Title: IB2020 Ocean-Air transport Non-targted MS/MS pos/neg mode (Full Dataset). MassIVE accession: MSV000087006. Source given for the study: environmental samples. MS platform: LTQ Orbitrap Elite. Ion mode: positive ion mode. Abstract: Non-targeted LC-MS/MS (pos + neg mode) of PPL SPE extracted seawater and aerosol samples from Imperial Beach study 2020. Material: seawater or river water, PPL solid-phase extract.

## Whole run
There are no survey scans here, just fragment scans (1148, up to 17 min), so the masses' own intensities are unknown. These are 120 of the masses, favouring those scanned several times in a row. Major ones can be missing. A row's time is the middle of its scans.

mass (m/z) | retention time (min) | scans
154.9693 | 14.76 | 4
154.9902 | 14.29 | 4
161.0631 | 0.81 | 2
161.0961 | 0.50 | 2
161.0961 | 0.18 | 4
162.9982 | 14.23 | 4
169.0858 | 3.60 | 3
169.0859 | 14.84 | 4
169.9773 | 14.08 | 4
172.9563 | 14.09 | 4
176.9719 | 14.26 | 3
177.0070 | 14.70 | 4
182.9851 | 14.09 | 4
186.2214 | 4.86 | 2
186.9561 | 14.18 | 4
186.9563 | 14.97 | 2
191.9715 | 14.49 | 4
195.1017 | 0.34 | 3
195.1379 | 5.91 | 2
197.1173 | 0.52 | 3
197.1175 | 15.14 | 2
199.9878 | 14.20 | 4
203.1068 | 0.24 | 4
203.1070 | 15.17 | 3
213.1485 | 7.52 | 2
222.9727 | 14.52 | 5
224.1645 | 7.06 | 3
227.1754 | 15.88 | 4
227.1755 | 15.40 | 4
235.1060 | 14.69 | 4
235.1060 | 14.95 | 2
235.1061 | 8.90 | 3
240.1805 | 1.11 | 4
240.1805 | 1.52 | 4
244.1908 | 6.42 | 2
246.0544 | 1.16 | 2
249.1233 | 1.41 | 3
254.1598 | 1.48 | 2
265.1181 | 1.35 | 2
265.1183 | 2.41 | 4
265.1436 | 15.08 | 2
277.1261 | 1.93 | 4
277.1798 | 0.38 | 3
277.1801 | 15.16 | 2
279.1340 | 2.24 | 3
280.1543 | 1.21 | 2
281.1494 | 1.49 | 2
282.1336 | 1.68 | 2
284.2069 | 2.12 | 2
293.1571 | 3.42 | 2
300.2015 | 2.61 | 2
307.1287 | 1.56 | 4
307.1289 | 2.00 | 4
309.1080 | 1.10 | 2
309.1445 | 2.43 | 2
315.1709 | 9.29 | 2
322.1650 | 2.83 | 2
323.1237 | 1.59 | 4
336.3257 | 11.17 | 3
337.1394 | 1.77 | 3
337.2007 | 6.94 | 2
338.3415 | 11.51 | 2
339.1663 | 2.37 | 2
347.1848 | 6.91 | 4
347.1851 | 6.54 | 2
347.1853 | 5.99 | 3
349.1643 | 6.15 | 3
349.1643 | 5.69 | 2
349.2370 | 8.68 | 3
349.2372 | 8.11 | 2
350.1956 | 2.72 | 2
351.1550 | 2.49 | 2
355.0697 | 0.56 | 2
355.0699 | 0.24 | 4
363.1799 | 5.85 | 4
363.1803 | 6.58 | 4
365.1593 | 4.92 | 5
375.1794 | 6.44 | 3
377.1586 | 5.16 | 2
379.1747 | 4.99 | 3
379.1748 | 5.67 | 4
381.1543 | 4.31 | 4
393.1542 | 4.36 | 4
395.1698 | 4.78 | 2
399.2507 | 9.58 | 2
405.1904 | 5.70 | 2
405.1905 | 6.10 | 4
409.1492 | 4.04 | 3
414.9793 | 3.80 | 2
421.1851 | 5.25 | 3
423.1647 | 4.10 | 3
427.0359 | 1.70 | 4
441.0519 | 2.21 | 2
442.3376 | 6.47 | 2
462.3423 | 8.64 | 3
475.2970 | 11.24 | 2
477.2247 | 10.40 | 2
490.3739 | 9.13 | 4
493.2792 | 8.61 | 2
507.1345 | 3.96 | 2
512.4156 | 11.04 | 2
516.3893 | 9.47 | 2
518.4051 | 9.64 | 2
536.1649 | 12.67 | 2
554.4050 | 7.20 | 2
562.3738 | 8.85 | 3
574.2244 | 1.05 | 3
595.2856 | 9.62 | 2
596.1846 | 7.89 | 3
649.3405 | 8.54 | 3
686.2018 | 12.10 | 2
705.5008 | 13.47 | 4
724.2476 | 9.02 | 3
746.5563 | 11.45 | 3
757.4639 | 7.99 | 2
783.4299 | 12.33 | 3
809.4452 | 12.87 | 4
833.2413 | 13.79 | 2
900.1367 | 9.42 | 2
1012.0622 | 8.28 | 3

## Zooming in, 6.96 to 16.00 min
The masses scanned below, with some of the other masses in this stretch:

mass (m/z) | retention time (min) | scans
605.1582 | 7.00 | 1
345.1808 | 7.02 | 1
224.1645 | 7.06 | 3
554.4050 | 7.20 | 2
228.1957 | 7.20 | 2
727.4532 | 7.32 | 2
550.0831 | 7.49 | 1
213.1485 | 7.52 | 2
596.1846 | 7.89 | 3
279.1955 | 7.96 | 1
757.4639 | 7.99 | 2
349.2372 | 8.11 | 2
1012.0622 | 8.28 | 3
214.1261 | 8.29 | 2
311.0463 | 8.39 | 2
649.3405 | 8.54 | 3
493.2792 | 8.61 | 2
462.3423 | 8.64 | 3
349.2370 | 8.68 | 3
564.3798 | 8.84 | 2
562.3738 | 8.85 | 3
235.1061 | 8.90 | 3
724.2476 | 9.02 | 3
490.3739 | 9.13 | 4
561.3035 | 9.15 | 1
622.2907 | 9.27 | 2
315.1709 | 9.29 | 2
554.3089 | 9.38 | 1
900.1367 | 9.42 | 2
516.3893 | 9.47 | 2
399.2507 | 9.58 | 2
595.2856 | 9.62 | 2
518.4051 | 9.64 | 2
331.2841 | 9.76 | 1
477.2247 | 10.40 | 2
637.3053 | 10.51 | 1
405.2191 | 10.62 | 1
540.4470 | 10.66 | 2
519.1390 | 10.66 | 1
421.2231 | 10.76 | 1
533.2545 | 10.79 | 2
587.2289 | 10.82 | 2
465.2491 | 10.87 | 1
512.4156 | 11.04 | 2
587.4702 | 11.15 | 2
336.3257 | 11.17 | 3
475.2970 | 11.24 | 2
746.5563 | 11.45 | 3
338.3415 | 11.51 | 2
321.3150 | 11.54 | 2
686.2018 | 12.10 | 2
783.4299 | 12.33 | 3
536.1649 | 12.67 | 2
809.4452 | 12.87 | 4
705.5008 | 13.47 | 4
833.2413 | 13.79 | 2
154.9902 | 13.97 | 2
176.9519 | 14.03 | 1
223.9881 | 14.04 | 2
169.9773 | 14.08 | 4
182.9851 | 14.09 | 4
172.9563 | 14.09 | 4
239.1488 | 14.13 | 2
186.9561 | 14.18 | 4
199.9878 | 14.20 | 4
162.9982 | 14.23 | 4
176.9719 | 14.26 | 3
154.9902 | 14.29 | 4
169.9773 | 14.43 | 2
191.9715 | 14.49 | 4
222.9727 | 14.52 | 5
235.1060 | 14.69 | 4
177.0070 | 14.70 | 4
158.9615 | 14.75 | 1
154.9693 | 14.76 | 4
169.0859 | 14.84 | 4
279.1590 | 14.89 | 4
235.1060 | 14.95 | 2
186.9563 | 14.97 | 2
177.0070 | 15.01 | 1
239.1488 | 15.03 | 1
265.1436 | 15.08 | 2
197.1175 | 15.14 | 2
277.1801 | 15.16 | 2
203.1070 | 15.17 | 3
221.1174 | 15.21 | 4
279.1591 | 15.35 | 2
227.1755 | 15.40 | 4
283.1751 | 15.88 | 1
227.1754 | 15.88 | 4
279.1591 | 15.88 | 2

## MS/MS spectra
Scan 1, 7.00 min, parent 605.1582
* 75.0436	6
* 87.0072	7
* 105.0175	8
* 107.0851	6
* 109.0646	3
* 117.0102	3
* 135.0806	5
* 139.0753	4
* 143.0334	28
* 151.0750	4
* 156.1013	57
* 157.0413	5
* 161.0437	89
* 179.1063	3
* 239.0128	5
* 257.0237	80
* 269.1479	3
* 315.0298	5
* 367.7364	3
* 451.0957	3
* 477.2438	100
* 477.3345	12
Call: By mass alone: 161.0437 C6H9O5+, 156.1013 C8H14NO2+, 143.0334 C6H7O4+, 107.0851 C8H11+, 105.0175 C3H5O4+, 87.0072 C3H3O3+, 75.0436 C3H7O2+. No confident formula. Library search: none.

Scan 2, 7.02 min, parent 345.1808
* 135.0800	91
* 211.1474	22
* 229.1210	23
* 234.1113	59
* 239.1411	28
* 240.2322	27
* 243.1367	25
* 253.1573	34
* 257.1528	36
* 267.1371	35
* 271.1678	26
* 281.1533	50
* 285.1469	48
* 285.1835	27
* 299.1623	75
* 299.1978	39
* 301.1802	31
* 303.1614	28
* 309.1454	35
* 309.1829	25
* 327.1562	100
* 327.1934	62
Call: Tentative composition C19H25N2O4+. This spectrum alone may not be enough to confirm it.
Peak formulas, by exact mass:
- 135.0800 C9H11O+
- 211.1474 C16H19+
- 229.1210 C15H17O2+
- 234.1113 C13H16NO3+
- 239.1411 C17H19O+
- 243.1367 C16H19O2+
- 253.1573 C18H21O+ loss of CH4N2O3
- 257.1528 C17H21O2+ loss of C2H4N2O2
- 267.1371 C18H19O2+ loss of CH6N2O2
- 271.1678 C18H23O2+ loss of CH2N2O2
- 285.1469 C18H21O3+ loss of CH4N2O

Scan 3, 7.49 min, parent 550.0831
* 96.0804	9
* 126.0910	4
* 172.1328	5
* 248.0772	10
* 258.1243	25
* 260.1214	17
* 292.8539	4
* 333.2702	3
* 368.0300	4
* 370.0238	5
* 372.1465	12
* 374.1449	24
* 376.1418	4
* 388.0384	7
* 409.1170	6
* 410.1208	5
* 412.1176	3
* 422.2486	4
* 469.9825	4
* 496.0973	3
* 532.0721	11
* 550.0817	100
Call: By mass alone: 172.1328 C9H18NO2+, 126.0910 C7H12NO+, 96.0804 C6H10N+. No confident formula. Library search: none.

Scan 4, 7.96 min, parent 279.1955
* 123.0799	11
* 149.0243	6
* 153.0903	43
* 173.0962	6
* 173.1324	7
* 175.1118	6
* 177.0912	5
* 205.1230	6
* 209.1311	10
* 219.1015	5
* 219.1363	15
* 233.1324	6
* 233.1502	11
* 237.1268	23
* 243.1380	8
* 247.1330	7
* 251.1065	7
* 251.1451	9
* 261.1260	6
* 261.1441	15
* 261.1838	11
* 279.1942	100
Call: Composition C17H27O3+; not identified further.

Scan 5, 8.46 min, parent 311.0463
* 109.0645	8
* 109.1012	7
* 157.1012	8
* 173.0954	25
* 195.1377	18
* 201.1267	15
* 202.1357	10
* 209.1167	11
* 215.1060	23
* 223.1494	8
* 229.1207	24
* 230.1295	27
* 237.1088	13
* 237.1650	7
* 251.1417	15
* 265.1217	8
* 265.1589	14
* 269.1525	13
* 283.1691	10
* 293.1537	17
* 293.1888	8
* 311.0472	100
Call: By mass alone: 109.1012 C8H13+, 109.0645 C7H9O+. No confident formula. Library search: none.

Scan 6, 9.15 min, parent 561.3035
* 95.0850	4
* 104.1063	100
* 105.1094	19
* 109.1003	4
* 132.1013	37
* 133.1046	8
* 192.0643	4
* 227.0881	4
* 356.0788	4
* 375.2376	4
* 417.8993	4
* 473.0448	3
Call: By mass alone: 132.1013 C6H14NO2+, 104.1063 C5H14NO+. No confident formula. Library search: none.

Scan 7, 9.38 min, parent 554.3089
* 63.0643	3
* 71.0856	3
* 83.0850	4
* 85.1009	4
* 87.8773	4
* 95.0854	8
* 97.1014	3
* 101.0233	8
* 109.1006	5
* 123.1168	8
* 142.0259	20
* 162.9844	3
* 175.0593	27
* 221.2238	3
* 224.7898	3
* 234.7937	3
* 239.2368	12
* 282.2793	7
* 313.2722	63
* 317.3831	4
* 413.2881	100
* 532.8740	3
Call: Probably PE 20:1;O2, C25H48NO10P, as [M+H]+.
Peak formulas, by exact mass:
- 95.0854 C7H11+
- 101.0233 C4H5O3+
- 109.1006 C8H13+
- 123.1168 C9H15+
- 142.0259 C2H9NO4P+
- 175.0593 C7H11O5+
- 239.2368 C16H31O+
- 313.2722 C19H37O3+
- 413.2881 C23H41O6+

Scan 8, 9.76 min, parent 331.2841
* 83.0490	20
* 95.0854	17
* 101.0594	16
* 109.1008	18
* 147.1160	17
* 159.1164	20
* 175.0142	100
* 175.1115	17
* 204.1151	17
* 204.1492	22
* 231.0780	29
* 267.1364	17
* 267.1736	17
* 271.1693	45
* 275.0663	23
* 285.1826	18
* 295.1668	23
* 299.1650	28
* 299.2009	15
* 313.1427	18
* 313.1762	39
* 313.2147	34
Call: Tentative composition C19H39O4+. Another ion of the same compound would help confirm this.

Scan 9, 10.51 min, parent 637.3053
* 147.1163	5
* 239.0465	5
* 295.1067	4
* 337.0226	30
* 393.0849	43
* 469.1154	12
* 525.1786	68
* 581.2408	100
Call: Tentatively CC(C)(C)c1ccc(OP2(=O)OCC3(CO2)COP(=O)(Oc2ccc(C(C)(C)C)cc2C(C)(C)C)OC3)c(C(C)(C)C)c1 (C33H50O8P2, [M+H]+). A better scan would help confirm this.
Structure candidates for C33H50O8P2 [M+H]+, most likely first:
- 0.60 CC(C)(C)c1ccc(OP2(=O)OCC3(CO2)COP(=O)(Oc2ccc(C(C)(C)C)cc2C(C)(C)C)OC3)c(C(C)(C)C)c1
- 0.40 something else
Peak formulas, by exact mass:
- 147.1163 C11H15+
- 239.0465 C11H12O4P+
- 337.0226 C11H15O8P2+
- 393.0849 C15H23O8P2+
- 469.1154 C21H27O8P2+
- 525.1786 C25H35O8P2+
- 581.2408 C29H43O8P2+ loss of C4H8

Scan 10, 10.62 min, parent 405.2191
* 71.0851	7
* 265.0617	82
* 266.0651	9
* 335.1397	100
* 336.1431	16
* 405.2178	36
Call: Ion C23H34O4P+, likely [M+H]+ of C23H33O4P; structure open. Likely class: Organic phosphoric acids and derivatives.
Structure candidates for C23H33O4P [M+H]+, most likely first:
- 0.17 CCC(C)(C)c1ccc(OP(=O)(OC)Oc2ccc(C(C)(C)CC)cc2)cc1 (in silico)
- 0.83 something else
Peak formulas, by exact mass:
- 71.0851 C5H11+
- 265.0617 C13H14O4P+
- 335.1397 C18H24O4P+ loss of C5H10
- 405.2178 C23H34O4P+ precursor

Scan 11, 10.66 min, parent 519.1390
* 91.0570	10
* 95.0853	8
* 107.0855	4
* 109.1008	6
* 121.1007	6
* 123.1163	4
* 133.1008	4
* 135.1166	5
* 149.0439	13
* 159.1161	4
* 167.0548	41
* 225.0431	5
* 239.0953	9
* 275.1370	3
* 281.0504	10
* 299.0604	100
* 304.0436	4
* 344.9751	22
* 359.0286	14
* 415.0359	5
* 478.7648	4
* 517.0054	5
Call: By mass alone: 149.0439 C5H9O5+, 135.1166 C10H15+, 121.1007 C9H13+, 109.1008 C8H13+, 95.0853 C7H11+. No confident formula. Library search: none.

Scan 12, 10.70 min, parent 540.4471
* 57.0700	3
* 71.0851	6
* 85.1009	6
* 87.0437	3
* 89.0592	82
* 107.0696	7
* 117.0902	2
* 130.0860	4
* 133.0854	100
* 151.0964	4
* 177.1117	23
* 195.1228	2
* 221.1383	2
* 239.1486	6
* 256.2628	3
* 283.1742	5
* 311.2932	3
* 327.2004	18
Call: Tentatively CCCCCCCCCCCCCCOCCOCCOCCOCCOCCOCCOCCO or a related isomer (C28H58O8, [M+NH4]+). Likely class: Organooxygen compounds.
Peak formulas, by exact mass:
- 71.0851 C5H11+
- 85.1009 C6H13+
- 107.0696 C4H11O3+
- 239.1486 C10H23O6+
- 283.1742 C12H27O7+
- 327.2004 C14H31O8+

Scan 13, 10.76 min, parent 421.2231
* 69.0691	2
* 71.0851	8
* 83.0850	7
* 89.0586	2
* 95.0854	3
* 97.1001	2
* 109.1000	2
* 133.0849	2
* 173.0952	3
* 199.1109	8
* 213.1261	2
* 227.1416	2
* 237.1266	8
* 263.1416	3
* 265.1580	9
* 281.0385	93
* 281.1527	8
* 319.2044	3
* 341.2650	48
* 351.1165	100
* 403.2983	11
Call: Composition C18H38NaO7S+; not identified further. A better scan would help confirm this. Much of the strong signal is not assigned to this ion.

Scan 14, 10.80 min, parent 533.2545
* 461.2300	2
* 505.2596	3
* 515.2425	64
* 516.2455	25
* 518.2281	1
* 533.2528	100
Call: Tentative composition C33H33N4O3+.
Peak formulas, by exact mass:
- 515.2425 C33H31N4O2+ loss of H2O
- 533.2528 C33H33N4O3+ precursor

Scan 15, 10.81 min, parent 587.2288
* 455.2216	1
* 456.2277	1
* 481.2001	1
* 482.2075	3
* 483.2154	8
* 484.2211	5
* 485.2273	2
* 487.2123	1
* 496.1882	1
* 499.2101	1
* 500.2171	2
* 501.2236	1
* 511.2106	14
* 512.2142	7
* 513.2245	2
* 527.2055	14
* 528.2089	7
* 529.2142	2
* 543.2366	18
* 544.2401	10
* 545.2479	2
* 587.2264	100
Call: Tentative composition C35H31N4O5+. A better scan would help confirm this.
Structure candidates for C35H30N4O5 [M+H]+, most likely first:
- 0.27 C=CC1=C(C)c2cc3[nH]c(c(C=CC(=O)O)c3C)c3c4nc(cc5[nH]c(cc1n2)c(C)c5C=C)C(C)=C4C(=O)C3C(=O)OC
- 0.73 something else
Peak formulas, by exact mass:
- 455.2216 C31H27N4+
- 496.1882 C34H26NO3+ loss of CH5N3O2
- 499.2101 C32H27N4O2+ loss of C3H4O3
- 511.2106 C33H27N4O2+ loss of C2H4O3
- 527.2055 C33H27N4O3+ loss of C2H4O2
- 543.2366 C34H31N4O3+ loss of CO2
- 587.2264 C35H31N4O5+ precursor

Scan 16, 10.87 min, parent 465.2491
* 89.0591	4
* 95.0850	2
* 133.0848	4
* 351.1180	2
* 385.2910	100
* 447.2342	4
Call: Tentative composition C20H42NaO8S+.
Peak formulas, by exact mass:
- 385.2910 C20H42NaO5+ loss of SO3

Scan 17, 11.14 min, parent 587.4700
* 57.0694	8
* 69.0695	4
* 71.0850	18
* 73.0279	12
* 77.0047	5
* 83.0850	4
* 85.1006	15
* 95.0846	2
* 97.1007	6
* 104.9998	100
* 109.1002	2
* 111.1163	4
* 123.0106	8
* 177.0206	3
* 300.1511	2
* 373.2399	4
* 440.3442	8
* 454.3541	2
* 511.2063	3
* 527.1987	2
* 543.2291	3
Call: Tentative composition C34H67O5S+.
Structure candidates for C34H66O5S [M+H]+, most likely first:
- 0.15 CCCCCCCCCCCCCCOC(=O)CC[S+]([O-])CCC(=O)OCCCCCCCCCCCCCC (in silico)
- 0.85 something else
Peak formulas, by exact mass:
- 57.0694 C4H9+
- 69.0695 C5H9+
- 71.0850 C5H11+
- 73.0279 C3H5O2+
- 77.0047 C2H5OS+
- 83.0850 C6H11+
- 85.1006 C6H13+
- 97.1007 C7H13+
- 104.9998 C3H5O2S+
- 111.1163 C8H15+
- 123.0106 C3H7O3S+

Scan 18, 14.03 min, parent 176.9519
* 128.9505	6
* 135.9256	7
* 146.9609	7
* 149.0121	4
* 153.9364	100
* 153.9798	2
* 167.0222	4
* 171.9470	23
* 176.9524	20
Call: Likely inorganic or metal-containing ion.

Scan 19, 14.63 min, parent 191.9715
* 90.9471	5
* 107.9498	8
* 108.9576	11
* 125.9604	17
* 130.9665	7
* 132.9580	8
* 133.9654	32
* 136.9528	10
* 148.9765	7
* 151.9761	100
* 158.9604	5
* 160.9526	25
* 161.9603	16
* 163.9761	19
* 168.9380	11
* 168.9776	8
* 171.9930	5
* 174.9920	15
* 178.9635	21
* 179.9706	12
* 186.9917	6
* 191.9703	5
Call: Likely inorganic or metal-containing ion.

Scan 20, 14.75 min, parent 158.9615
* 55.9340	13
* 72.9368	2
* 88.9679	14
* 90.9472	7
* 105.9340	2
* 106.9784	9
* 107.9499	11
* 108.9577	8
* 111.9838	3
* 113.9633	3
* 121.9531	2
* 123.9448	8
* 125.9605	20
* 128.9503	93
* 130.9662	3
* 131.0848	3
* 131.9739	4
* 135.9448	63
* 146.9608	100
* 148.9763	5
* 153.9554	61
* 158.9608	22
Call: Likely salt cluster ion.

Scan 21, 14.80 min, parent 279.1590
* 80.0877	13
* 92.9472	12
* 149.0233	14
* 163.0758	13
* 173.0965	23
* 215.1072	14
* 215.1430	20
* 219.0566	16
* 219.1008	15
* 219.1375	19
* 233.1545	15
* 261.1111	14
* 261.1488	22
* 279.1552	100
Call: Composition C16H23O4+; not identified further.

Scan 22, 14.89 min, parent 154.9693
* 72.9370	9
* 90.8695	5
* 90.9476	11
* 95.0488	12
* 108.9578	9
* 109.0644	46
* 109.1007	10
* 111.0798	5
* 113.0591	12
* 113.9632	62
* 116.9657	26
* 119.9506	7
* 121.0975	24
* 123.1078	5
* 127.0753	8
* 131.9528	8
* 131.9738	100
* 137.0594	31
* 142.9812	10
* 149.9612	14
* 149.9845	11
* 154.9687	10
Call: Likely inorganic or metal-containing ion.

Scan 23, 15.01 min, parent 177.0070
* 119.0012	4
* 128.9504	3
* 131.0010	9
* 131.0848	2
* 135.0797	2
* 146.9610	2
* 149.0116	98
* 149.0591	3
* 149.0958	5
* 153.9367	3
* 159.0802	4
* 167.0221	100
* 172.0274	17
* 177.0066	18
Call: Likely metal adduct ion.

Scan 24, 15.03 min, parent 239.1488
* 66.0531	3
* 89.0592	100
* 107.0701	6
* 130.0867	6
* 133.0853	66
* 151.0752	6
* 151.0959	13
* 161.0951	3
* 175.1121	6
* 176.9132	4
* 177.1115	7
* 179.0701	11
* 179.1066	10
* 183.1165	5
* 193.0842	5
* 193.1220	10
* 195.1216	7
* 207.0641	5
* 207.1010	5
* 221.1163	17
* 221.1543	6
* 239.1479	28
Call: Tentatively pentaethylene glycol, OCCOCCOCCOCCOCCO or a related isomer (C10H22O6, [M+H]+). A better scan would help confirm this.
Structure candidates for C10H22O6 [M+H]+, most likely first:
- 0.35 pentaethylene glycol, OCCOCCOCCOCCOCCO
- 0.65 something else
Peak formulas, by exact mass:
- 89.0592 C4H9O2+
- 107.0701 C4H11O3+
- 133.0853 C6H13O3+
- 151.0752 C9H11O2+
- 151.0959 C6H15O4+ loss of C4H8O2
- 177.1115 C8H17O4+ loss of C2H6O2
- 195.1216 C8H19O5+ loss of C2H4O
- 239.1479 C10H23O6+ precursor

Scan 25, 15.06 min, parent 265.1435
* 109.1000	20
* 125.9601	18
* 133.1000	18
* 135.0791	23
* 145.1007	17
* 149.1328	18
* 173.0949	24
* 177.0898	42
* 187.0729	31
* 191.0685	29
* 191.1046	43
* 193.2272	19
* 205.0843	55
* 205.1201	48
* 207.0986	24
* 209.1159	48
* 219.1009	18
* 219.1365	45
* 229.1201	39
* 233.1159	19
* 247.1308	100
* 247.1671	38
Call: Composition C15H21O4+; not identified further.

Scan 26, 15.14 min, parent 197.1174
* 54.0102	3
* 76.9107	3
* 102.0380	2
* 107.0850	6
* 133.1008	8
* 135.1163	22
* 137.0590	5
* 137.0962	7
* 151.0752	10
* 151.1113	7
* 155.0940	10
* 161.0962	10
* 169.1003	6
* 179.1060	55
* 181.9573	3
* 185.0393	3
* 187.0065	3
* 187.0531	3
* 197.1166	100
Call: Tentatively Loliolide, CC1(C)CC(O)CC2(C)OC(=O)C=C12 (C11H16O3, [M+H]+).
Structure candidates for C11H16O3 [M+H]+, most likely first:
- 0.52 Loliolide, CC1(C)CC(O)CC2(C)OC(=O)C=C12
- 0.48 something else
Peak formulas, by exact mass:
- 107.0850 C8H11+ loss of C3H6O3
- 133.1008 C10H13+ loss of CH2O2 + H2O
- 135.1163 C10H15+ loss of CH2O3
- 137.0590 C8H9O2+ loss of C3H8O
- 137.0962 C9H13O+ loss of C2H4O2
- 151.0752 C9H11O2+ loss of C2H6O
- 151.1113 C10H15O+ loss of CH2O2
- 161.0962 C11H13O+ loss of 2 H2O
- 179.1060 C11H15O2+ loss of H2O
- 197.1166 C11H17O3+ precursor

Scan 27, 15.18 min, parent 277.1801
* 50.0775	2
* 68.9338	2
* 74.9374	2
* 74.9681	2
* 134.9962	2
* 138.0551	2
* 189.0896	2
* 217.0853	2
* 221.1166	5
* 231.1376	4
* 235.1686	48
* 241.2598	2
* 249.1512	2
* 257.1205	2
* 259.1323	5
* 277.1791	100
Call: Composition C17H25O3+; not identified further. A better scan would help confirm this.
Structure candidates for C17H24O3 [M+H]+, most likely first:
- 0.12 shogaol, CCCCCC=CC(=O)CCc1ccc(O)c(OC)c1
- 0.88 something else
Peak formulas, by exact mass:
- 189.0896 C12H13O2+ loss of C5H12O
- 221.1166 C13H17O3+ loss of C4H8
- 231.1376 C15H19O2+ loss of C2H6O
- 235.1686 C15H23O2+ loss of C2H2O
- 277.1791 C17H25O3+ precursor

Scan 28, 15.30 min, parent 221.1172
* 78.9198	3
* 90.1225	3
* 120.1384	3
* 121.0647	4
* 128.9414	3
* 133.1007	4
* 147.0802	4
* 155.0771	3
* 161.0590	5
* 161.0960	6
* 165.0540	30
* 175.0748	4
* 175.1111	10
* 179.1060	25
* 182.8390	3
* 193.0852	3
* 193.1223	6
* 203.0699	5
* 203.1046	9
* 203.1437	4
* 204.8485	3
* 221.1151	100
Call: Ion C13H17O3+, likely [M+H]+ of C13H16O3; structure open.
Peak formulas, by exact mass:
- 121.0647 C8H9O+
- 133.1007 C10H13+ loss of C3H4O3
- 147.0802 C10H11O+ loss of C3H6O2
- 161.0590 C10H9O2+ loss of C3H8O
- 161.0960 C11H13O+ loss of C2H4O2
- 165.0540 C9H9O3+ loss of C4H8
- 175.0748 C11H11O2+ loss of C2H6O
- 175.1111 C12H15O+ loss of CH2O2
- 179.1060 C11H15O2+ loss of C2H2O
- 193.0852 C11H13O3+ loss of C2H4
- 193.1223 C12H17O2+ loss of CO
- 221.1151 C13H17O3+ precursor

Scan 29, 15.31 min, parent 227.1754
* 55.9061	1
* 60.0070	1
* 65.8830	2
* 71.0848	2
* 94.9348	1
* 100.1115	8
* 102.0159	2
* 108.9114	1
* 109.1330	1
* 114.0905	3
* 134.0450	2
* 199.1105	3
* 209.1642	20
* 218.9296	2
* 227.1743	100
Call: Ion C12H23N2O2+, likely [M+H]+ of C12H22N2O2; structure open. A better scan would help confirm this.
Structure candidates for C12H22N2O2 [M+H]+, most likely first:
- 0.20 1,8-diazacyclotetradeca-7,14-diene-7,14-diol, OC1=NCCCCCC(O)=NCCCCC1
- 0.04 1,8-diazacyclotetradecane-2,7-dione, O=C1CCCCC(=O)NCCCCCCN1
- 0.76 something else
Peak formulas, by exact mass:
- 60.0070 CH2NO2+
- 71.0848 C5H11+
- 100.1115 C6H14N+
- 114.0905 C6H12NO+
- 209.1642 C12H21N2O+ loss of H2O
- 227.1743 C12H23N2O2+ precursor

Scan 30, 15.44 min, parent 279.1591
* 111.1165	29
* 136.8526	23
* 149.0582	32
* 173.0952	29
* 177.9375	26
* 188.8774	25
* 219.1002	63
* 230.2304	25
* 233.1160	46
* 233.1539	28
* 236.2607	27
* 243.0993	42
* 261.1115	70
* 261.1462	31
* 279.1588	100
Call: Composition C16H23O4+; not identified further.

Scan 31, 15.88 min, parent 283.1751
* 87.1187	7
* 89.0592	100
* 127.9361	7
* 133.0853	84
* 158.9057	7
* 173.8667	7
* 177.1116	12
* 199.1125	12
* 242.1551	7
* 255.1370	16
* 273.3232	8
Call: Tentative formulas, best first: C12H27O7+ 0.71. The first would be C12H26O7 as [M+H]+. If C12H27O7+: peaks explained: 177.1116 C8H17O4+, 133.0853 C6H13O3+, 89.0592 C4H9O2+. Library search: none.

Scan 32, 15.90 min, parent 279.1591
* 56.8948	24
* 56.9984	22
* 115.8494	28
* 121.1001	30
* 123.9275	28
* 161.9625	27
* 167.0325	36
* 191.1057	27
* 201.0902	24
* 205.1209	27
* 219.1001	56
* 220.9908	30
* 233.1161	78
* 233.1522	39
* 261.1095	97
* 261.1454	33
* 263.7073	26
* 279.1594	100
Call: Composition C16H23O4+; not identified further.
Peak formulas, by exact mass:
- 121.1001 C9H13+
- 167.0325 C8H7O4+
- 191.1057 C12H15O2+ loss of C4H8O2
- 201.0902 C13H13O2+
- 205.1209 C13H17O2+ loss of C3H6O2
- 219.1001 C13H15O3+ loss of C3H8O
- 233.1161 C14H17O3+ loss of C2H6O
- 233.1522 C15H21O2+ loss of CH2O2
- 279.1594 C16H23O4+ precursor

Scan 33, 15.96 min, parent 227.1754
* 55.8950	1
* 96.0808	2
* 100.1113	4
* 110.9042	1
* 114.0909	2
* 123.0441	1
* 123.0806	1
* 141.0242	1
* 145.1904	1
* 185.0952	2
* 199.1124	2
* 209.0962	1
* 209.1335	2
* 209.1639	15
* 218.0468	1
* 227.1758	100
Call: Ion C12H23N2O2+, likely [M+H]+ of C12H22N2O2; structure open.
Structure candidates for C12H22N2O2 [M+H]+, most likely first:
- 0.19 1,8-diazacyclotetradeca-7,14-diene-7,14-diol, OC1=NCCCCCC(O)=NCCCCC1
- 0.05 1,8-diazacyclotetradecane-2,7-dione, O=C1CCCCC(=O)NCCCCCCN1
- 0.76 something else
Peak formulas, by exact mass:
- 96.0808 C6H10N+
- 100.1113 C6H14N+
- 114.0909 C6H12NO+
- 123.0441 C7H7O2+
- 123.0806 C8H11O+
- 209.1639 C12H21N2O+ loss of H2O
- 227.1758 C12H23N2O2+ precursor

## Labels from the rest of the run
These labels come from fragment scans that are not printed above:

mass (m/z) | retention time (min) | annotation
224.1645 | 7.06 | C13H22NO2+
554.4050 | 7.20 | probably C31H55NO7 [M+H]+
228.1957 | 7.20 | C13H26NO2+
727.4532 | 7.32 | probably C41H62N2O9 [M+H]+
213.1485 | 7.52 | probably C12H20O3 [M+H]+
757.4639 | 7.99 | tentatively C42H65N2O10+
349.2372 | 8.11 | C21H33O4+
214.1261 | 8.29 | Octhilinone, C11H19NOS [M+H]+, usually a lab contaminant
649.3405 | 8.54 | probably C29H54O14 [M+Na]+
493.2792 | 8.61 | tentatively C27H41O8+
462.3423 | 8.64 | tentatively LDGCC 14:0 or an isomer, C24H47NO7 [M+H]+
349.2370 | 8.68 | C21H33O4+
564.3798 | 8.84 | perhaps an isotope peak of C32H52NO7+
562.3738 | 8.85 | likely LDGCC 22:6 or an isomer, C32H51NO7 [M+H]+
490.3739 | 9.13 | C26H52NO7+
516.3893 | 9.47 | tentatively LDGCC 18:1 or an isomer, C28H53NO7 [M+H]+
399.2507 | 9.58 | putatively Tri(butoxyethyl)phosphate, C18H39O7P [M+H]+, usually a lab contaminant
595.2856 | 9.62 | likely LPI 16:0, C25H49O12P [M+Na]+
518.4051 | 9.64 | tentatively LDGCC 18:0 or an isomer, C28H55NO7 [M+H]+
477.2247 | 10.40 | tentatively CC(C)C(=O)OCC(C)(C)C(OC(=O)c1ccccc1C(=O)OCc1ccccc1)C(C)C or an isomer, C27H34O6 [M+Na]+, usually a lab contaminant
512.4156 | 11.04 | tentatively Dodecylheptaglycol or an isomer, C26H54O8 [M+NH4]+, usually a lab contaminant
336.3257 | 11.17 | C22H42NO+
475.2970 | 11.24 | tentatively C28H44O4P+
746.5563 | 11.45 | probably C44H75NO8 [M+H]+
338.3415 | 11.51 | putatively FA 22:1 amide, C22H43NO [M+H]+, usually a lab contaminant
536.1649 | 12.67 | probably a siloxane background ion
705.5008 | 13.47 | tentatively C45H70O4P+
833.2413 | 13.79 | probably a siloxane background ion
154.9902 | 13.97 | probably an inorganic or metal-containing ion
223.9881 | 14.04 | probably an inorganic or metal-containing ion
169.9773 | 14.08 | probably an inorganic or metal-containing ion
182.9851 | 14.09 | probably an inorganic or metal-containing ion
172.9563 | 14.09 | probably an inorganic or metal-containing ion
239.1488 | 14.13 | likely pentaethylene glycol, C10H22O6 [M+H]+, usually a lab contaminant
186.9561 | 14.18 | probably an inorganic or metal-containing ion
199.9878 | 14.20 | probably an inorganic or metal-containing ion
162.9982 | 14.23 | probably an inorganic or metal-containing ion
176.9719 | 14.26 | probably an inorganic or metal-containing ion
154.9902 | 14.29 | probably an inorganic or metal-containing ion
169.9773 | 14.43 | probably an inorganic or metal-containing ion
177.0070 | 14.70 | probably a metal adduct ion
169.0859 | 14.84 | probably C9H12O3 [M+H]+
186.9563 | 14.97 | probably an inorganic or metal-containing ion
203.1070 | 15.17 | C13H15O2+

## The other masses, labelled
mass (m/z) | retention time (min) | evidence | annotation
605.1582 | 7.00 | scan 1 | no label
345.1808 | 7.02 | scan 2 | tentatively C19H25N2O4+
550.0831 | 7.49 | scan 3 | no label
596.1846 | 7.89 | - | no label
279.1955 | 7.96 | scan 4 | probably C17H27O3+
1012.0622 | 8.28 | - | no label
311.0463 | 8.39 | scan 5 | no label
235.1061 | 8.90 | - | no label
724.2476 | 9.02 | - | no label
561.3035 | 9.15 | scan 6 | no label
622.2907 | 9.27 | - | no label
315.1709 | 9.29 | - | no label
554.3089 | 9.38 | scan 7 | likely PE 20:1;O2, C25H48NO10P [M+H]+
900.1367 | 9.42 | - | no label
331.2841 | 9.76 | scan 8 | tentatively C19H39O4+
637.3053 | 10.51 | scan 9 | tentatively CC(C)(C)c1ccc(OP2(=O)OCC3(CO2)COP(=O)(Oc2ccc(C(C)(C)C)cc2C(C)(C)C)OC3)c(C(C)(C)C)c1, C33H50O8P2 [M+H]+, usually a lab contaminant
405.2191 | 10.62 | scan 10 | probably C23H33O4P [M+H]+
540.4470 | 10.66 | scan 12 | tentatively CCCCCCCCCCCCCCOCCOCCOCCOCCOCCOCCOCCO or an isomer, C28H58O8 [M+NH4]+, usually a lab contaminant
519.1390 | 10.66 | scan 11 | no label
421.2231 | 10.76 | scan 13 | probably C18H38NaO7S+ (the spectrum may be mixed)
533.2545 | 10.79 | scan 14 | tentatively C33H33N4O3+
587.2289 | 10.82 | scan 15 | tentatively C35H31N4O5+
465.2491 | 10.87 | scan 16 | tentatively C20H42NaO8S+
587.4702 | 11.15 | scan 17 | tentatively C34H67O5S+
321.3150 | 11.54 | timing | probably [M+H-NH3]+ of the molecule that gives 338.3415 (putatively FA 22:1 amide), usually a lab contaminant
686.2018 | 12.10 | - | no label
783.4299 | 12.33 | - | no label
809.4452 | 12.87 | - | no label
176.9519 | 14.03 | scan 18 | probably an inorganic or metal-containing ion
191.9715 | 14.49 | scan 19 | probably an inorganic or metal-containing ion
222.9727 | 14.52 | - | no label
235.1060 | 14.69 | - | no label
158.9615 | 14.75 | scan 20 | probably a salt cluster ion
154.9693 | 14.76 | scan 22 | probably an inorganic or metal-containing ion
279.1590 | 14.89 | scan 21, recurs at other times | probably C16H23O4+ (perhaps background, or a peak's tail)
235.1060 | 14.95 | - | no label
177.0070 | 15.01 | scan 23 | probably a metal adduct ion
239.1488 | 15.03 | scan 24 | tentatively pentaethylene glycol or an isomer, C10H22O6 [M+H]+, usually a lab contaminant
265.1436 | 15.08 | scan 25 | probably C15H21O4+
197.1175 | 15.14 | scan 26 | tentatively Loliolide, C11H16O3 [M+H]+
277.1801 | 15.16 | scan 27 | probably C17H25O3+
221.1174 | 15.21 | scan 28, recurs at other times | probably C13H16O3 [M+H]+ (perhaps background, or a peak's tail)
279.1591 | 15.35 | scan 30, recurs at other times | probably C16H23O4+ (perhaps background, or a peak's tail)
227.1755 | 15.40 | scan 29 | probably C12H22N2O2 [M+H]+
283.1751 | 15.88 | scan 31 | no label
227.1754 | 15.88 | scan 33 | probably C12H22N2O2 [M+H]+
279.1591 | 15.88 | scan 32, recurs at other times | C16H23O4+ (perhaps background, or a peak's tail)

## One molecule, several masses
- At 11.51 min, 2 masses probably come from one molecule, putatively FA 22:1 amide (C22H43NO), usually a lab contaminant: 338.3415 [M+H]+ and 321.3150 [M+H-NH3]+.